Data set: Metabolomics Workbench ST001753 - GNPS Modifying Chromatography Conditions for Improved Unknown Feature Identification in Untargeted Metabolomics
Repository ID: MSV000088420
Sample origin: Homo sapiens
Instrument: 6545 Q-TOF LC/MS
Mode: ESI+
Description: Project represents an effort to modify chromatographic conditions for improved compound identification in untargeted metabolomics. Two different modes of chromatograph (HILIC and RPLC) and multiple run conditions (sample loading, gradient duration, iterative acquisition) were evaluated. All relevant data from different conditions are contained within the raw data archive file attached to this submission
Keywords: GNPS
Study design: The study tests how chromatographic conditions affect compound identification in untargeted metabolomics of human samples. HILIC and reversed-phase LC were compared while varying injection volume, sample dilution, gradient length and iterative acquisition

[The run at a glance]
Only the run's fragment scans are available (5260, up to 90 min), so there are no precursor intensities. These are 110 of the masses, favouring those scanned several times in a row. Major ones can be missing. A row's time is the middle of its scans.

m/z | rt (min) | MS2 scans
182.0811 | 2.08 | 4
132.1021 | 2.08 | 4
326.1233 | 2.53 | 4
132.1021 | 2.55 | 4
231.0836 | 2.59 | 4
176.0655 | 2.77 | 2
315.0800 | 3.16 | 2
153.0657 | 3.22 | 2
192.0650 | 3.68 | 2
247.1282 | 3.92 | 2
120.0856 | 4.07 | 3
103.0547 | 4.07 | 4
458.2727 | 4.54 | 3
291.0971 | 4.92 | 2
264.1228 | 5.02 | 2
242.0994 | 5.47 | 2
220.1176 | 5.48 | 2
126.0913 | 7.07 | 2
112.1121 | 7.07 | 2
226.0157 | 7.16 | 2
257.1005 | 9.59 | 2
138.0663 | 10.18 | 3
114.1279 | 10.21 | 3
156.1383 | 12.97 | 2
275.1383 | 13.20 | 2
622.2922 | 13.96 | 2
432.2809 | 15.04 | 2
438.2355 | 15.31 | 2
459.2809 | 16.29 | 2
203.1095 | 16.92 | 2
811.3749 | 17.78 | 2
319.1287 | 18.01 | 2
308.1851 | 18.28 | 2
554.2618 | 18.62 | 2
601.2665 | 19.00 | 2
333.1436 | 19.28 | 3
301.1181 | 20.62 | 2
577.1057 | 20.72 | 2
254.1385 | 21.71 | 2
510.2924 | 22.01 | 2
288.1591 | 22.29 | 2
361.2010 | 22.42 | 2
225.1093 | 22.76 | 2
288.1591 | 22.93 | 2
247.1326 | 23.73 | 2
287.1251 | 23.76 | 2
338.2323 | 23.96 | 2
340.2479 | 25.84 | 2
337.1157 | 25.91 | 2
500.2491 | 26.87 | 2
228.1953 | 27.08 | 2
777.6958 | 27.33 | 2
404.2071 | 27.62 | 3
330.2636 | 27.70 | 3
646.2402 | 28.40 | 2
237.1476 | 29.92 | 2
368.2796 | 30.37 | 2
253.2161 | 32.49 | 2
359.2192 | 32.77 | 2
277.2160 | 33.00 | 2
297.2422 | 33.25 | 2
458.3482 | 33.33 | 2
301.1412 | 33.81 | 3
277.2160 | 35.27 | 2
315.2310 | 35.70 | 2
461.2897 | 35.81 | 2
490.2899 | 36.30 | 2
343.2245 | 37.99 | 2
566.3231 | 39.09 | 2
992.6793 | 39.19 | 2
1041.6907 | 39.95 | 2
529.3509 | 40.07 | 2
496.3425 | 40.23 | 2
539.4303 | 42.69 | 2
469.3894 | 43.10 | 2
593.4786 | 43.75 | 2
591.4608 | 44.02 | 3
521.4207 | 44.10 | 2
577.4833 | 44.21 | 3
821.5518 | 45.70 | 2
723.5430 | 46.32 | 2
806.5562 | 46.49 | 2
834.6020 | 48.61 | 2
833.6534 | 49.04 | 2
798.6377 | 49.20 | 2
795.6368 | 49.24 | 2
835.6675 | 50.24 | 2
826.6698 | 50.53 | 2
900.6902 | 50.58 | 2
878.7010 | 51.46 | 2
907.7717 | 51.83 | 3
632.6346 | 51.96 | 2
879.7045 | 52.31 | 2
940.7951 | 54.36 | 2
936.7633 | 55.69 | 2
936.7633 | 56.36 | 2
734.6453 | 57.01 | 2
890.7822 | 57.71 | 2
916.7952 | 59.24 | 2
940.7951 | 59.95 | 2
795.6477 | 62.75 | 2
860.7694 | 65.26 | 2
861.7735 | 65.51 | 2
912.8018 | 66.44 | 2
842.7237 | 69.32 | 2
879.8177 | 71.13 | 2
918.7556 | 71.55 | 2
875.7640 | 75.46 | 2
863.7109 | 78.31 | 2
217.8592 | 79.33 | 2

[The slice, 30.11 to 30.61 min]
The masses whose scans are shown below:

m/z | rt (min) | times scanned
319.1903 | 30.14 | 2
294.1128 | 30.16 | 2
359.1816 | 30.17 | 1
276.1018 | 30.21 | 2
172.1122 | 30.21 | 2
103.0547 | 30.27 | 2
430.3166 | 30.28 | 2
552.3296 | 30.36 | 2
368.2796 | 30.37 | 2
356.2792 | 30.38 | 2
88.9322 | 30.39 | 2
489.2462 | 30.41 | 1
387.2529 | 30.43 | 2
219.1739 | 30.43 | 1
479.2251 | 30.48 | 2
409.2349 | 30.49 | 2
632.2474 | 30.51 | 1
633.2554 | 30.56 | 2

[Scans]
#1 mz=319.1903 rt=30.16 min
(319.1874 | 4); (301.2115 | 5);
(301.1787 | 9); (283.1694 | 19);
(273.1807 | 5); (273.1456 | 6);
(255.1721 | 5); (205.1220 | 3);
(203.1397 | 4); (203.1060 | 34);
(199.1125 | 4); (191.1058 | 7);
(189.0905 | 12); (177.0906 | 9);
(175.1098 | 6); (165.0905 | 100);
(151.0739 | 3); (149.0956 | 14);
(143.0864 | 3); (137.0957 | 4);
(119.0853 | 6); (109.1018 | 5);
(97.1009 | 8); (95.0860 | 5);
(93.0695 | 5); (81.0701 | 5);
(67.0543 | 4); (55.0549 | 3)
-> Ion C19H27O4+, likely [M+H]+ of C19H26O4; structure open. (p = 0.84).
Structure candidates for C19H26O4 [M+H]+, most likely first:
  Cc1c(C)c2c(c(C)c1O)C=CC(C)(CCCC(C)C(=O)O)O2 (in silico), p=12%
  something else, p=88%

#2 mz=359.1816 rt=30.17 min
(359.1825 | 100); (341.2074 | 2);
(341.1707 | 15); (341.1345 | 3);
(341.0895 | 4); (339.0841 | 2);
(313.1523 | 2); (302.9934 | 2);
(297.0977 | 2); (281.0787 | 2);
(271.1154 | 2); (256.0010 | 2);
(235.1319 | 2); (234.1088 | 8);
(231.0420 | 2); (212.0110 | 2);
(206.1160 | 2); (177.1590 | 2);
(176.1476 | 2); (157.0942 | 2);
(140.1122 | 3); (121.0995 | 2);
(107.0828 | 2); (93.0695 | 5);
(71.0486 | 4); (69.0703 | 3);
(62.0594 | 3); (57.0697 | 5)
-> Mass differences fit H2O to 341.1707. Fragments with one fitting formula: 93.0695 C7H9+, 69.0703 C5H9+, 62.0594 C2H8NO+, 57.0697 C4H9+. Tentative formulas, best first: C16H27N2O7+, score 0.85. Top candidate: [M+H]+ of C16H26N2O7.

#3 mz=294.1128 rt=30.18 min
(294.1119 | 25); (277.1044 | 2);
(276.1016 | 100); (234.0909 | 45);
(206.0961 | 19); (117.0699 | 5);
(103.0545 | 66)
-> Putatively oxaprozin (C18H15NO3, [M+H]+): O=C(O)CCc1nc(-c2ccccc2)c(-c2ccccc2)o1

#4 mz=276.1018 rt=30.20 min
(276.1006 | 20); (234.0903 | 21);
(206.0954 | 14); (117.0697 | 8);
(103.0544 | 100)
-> Appears at about the same time as scan 3, and together they fit one molecule, C18H15NO3, as [M+H]+ there and [M+H-H2O]+ here. So this ion is probably C18H14NO2+.

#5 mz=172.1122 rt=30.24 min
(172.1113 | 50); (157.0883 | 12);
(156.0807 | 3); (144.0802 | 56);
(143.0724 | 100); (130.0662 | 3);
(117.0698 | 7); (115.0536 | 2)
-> Ion C12H14N+, likely [M+H]+ of C12H13N; structure open. (p = 0.95).
Structure candidates for C12H13N [M+H]+, most likely first:
  CCc1c[nH]cc1-c1ccccc1 (in silico), p=15%
  N-ethylnaphthalen-1-amine, CCNc1cccc2ccccc12, p=14%
  N-ethylnaphthalen-2-amine, CCNc1ccc2ccccc2c1, p=9%
  something else, p=62%

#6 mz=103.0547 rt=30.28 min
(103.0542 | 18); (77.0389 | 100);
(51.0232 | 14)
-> Composition C8H7+; not identified further. (p = 0.99)

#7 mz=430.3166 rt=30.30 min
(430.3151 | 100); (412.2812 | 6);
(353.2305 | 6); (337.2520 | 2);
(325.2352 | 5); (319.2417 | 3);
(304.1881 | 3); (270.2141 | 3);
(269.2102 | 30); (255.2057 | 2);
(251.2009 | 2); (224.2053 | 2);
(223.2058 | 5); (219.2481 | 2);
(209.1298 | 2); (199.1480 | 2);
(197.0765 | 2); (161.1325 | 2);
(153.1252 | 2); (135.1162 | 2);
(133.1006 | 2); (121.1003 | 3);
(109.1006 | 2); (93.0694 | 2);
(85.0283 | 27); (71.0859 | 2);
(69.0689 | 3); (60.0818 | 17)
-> Fragments are those of a acylcarnitine. Mass fits CAR 16:1;O2, C23H43NO6, as [M+H]+. The places of the oxygens and of any double bond are not determined.

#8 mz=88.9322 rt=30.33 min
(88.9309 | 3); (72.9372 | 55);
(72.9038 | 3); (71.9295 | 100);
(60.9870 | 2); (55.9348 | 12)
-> Likely inorganic or metal-containing ion. (p = 0.80)

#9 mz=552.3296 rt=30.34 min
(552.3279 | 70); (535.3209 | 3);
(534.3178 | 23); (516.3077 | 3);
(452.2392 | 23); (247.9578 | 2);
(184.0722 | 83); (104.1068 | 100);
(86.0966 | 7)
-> Mass differences fit H2O to 534.3178. A weak lead: LPC 18:2;O2, C26H50NO9P, [M+H]+. (p = 0.88)

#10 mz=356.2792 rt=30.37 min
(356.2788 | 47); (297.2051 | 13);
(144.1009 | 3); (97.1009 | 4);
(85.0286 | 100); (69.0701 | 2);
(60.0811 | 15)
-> acylcarnitine; CAR 13:1; C20H37NO4; [M+H]+.

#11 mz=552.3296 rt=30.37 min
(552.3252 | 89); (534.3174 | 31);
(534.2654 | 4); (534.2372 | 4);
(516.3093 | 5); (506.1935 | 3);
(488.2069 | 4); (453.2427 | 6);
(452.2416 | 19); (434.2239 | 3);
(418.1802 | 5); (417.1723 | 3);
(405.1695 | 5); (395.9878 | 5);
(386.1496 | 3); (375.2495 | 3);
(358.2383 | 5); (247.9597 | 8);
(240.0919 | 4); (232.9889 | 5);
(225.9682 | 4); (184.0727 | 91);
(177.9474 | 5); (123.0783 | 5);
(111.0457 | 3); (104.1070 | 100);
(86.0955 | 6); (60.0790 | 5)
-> Mass differences fit H2O to 534.3174. A weak lead: LPC 18:2;O2, C26H50NO9P, [M+H]+. (p = 0.71)

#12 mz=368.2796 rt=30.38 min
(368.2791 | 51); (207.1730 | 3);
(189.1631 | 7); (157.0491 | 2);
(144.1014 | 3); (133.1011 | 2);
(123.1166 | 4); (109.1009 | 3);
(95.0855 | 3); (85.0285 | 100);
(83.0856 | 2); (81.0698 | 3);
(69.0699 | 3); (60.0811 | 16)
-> CAR 14:2, C21H37NO4, [M+H]+; acylcarnitine by its class-specific fragments.

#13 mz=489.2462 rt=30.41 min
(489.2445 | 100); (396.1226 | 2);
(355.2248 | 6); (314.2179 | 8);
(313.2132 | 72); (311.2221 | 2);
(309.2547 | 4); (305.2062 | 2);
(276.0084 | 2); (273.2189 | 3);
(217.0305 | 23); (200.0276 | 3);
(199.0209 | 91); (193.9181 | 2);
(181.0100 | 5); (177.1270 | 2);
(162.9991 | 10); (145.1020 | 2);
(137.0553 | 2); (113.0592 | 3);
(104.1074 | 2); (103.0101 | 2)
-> Androsterone glucuronide, CC12CCC3C(CCC4CC(OC5OC(C(=O)O)C(O)C(O)C5O)CCC43C)C1CCC2=O or a close isomer (C25H38O8, [M+Na]+). (p = 0.95).
Structure candidates for C25H38O8 [M+Na]+, most likely first:
  Androsterone glucuronide, CC12CCC3C(CCC4CC(OC5OC(C(=O)O)C(O)C(O)C5O)CCC43C)C1CCC2=O, p=44%
  5alpha-dihydrotestosterone 17-O-(beta-glucuronate), CC12CCC(=O)CC1CCC1C2CCC2(C)C(OC3OC(C(=O)O)C(O)C(O)C3O)CCC12, p=5%
  something else, p=51%

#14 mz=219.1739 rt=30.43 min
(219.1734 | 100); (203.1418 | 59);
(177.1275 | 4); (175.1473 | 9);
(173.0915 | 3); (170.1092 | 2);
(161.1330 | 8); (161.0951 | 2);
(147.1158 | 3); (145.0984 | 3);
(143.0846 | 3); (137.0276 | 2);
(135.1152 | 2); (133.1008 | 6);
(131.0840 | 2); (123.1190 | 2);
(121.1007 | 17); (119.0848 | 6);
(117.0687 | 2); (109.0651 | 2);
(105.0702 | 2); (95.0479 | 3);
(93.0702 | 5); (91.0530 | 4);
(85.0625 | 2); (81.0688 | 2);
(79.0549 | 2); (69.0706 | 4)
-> Composition C15H23O+; not identified further. (p = 1.00)

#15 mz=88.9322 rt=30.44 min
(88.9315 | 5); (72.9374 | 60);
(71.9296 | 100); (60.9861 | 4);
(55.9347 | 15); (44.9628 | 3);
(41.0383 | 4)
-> Likely inorganic or metal-containing ion. (p = 0.80)

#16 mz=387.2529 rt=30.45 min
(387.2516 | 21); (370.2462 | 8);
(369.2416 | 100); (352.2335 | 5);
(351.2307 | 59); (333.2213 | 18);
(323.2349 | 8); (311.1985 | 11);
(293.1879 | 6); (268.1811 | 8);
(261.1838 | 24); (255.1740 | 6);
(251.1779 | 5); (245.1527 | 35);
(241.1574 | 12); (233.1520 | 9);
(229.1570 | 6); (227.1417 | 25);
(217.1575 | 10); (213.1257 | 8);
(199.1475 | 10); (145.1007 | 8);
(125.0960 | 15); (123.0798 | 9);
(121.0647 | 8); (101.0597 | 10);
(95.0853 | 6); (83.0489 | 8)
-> Composition C24H35O4+; not identified further. (p = 1.00)

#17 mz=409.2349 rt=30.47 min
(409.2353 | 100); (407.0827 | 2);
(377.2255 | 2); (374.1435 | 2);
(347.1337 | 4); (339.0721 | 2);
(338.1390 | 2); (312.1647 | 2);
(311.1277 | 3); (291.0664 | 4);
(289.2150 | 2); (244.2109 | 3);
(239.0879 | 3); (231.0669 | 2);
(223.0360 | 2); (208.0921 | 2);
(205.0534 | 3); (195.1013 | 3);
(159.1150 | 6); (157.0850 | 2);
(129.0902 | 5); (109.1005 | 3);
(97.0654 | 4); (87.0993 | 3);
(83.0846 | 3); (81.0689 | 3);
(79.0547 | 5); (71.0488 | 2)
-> Composition C24H34NaO4+; not identified further. This ion alone may not settle the call.

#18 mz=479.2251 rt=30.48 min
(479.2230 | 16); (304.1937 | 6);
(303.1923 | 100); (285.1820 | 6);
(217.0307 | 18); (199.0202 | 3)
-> Ion C23H36NaO9+, likely [M+Na]+ of C23H36O9; structure open. (p = 0.99)

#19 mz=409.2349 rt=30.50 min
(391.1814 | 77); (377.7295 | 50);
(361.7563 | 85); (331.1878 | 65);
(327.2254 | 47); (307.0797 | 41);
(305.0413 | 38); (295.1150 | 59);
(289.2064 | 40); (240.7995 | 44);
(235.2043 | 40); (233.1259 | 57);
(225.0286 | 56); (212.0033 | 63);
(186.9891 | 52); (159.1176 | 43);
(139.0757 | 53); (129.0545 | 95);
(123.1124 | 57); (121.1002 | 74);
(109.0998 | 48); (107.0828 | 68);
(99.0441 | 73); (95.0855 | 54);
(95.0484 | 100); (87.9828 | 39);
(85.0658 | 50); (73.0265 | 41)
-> Mass differences fit C6H6 to 331.1878. Fragments with one fitting formula: 139.0757 C8H11O2+, 129.0545 C6H9O3+, 121.1002 C9H13+, 99.0441 C5H7O2+, 95.0855 C7H11+.

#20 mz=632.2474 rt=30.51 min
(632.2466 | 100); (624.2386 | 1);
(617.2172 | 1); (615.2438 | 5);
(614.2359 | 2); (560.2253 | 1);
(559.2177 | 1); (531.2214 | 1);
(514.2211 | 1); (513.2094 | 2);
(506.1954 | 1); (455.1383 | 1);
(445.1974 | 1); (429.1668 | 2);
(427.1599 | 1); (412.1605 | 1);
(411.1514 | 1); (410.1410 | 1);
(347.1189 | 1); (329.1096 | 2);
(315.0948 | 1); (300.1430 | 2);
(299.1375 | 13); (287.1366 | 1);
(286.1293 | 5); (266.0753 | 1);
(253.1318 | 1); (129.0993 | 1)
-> Mass differences fit H2O to 614.2359, C8H13NO5 to 429.1668.

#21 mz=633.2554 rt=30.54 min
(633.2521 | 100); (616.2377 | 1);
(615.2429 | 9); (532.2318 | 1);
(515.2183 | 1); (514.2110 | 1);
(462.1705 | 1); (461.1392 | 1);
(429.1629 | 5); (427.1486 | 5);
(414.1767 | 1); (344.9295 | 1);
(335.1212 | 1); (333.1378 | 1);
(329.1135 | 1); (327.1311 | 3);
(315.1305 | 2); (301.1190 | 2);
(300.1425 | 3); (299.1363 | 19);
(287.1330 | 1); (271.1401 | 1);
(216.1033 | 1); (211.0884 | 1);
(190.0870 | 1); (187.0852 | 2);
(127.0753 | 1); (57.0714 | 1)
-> Mass differences fit H2O to 615.2429. Best ion formula, uncertain: C33H37N4O9+. (p = 0.63)

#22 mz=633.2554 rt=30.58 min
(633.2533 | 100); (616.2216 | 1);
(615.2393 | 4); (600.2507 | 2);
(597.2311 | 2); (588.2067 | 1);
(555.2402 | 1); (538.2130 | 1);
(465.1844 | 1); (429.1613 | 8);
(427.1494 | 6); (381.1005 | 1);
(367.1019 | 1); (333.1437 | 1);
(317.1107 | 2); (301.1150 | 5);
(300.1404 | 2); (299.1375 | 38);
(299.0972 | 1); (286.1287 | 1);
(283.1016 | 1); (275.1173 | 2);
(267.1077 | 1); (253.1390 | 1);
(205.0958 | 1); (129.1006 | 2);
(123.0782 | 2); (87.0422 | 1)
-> Best ion formula, uncertain: C33H37N4O9+. (p = 0.63)

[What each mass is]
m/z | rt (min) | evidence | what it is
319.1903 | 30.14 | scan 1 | probably C19H26O4 [M+H]+
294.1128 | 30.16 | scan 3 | putatively oxaprozin, C18H15NO3 [M+H]+
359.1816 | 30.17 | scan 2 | unlabelled
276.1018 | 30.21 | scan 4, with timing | probably [M+H-H2O]+ of the molecule that gives 294.1128 (putatively oxaprozin)
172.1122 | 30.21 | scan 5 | probably C12H13N [M+H]+
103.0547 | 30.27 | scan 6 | C8H7+
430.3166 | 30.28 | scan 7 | CAR 16:1;O2, C23H43NO6 [M+H]+
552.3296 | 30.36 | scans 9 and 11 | tentatively LPC 18:2;O2, C26H50NO9P [M+H]+
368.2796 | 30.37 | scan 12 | CAR 14:2, C21H37NO4 [M+H]+
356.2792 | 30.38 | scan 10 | CAR 13:1, C20H37NO4 [M+H]+
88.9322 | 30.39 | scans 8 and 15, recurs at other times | probably an inorganic or metal-containing ion (perhaps background, or a peak's tail)
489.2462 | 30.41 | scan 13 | Androsterone glucuronide or an isomer, C25H38O8 [M+Na]+
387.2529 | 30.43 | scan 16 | C24H35O4+
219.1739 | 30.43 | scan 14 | C15H23O+
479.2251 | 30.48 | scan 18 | probably C23H36O9 [M+Na]+
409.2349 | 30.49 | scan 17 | probably C24H34NaO4+
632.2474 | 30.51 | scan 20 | unlabelled
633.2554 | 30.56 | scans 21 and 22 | tentatively C33H37N4O9+

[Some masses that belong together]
- At 30.16 min, 2 masses probably come from one molecule, putatively oxaprozin (C18H15NO3): 294.1128 [M+H]+ and 276.1018 [M+H-H2O]+.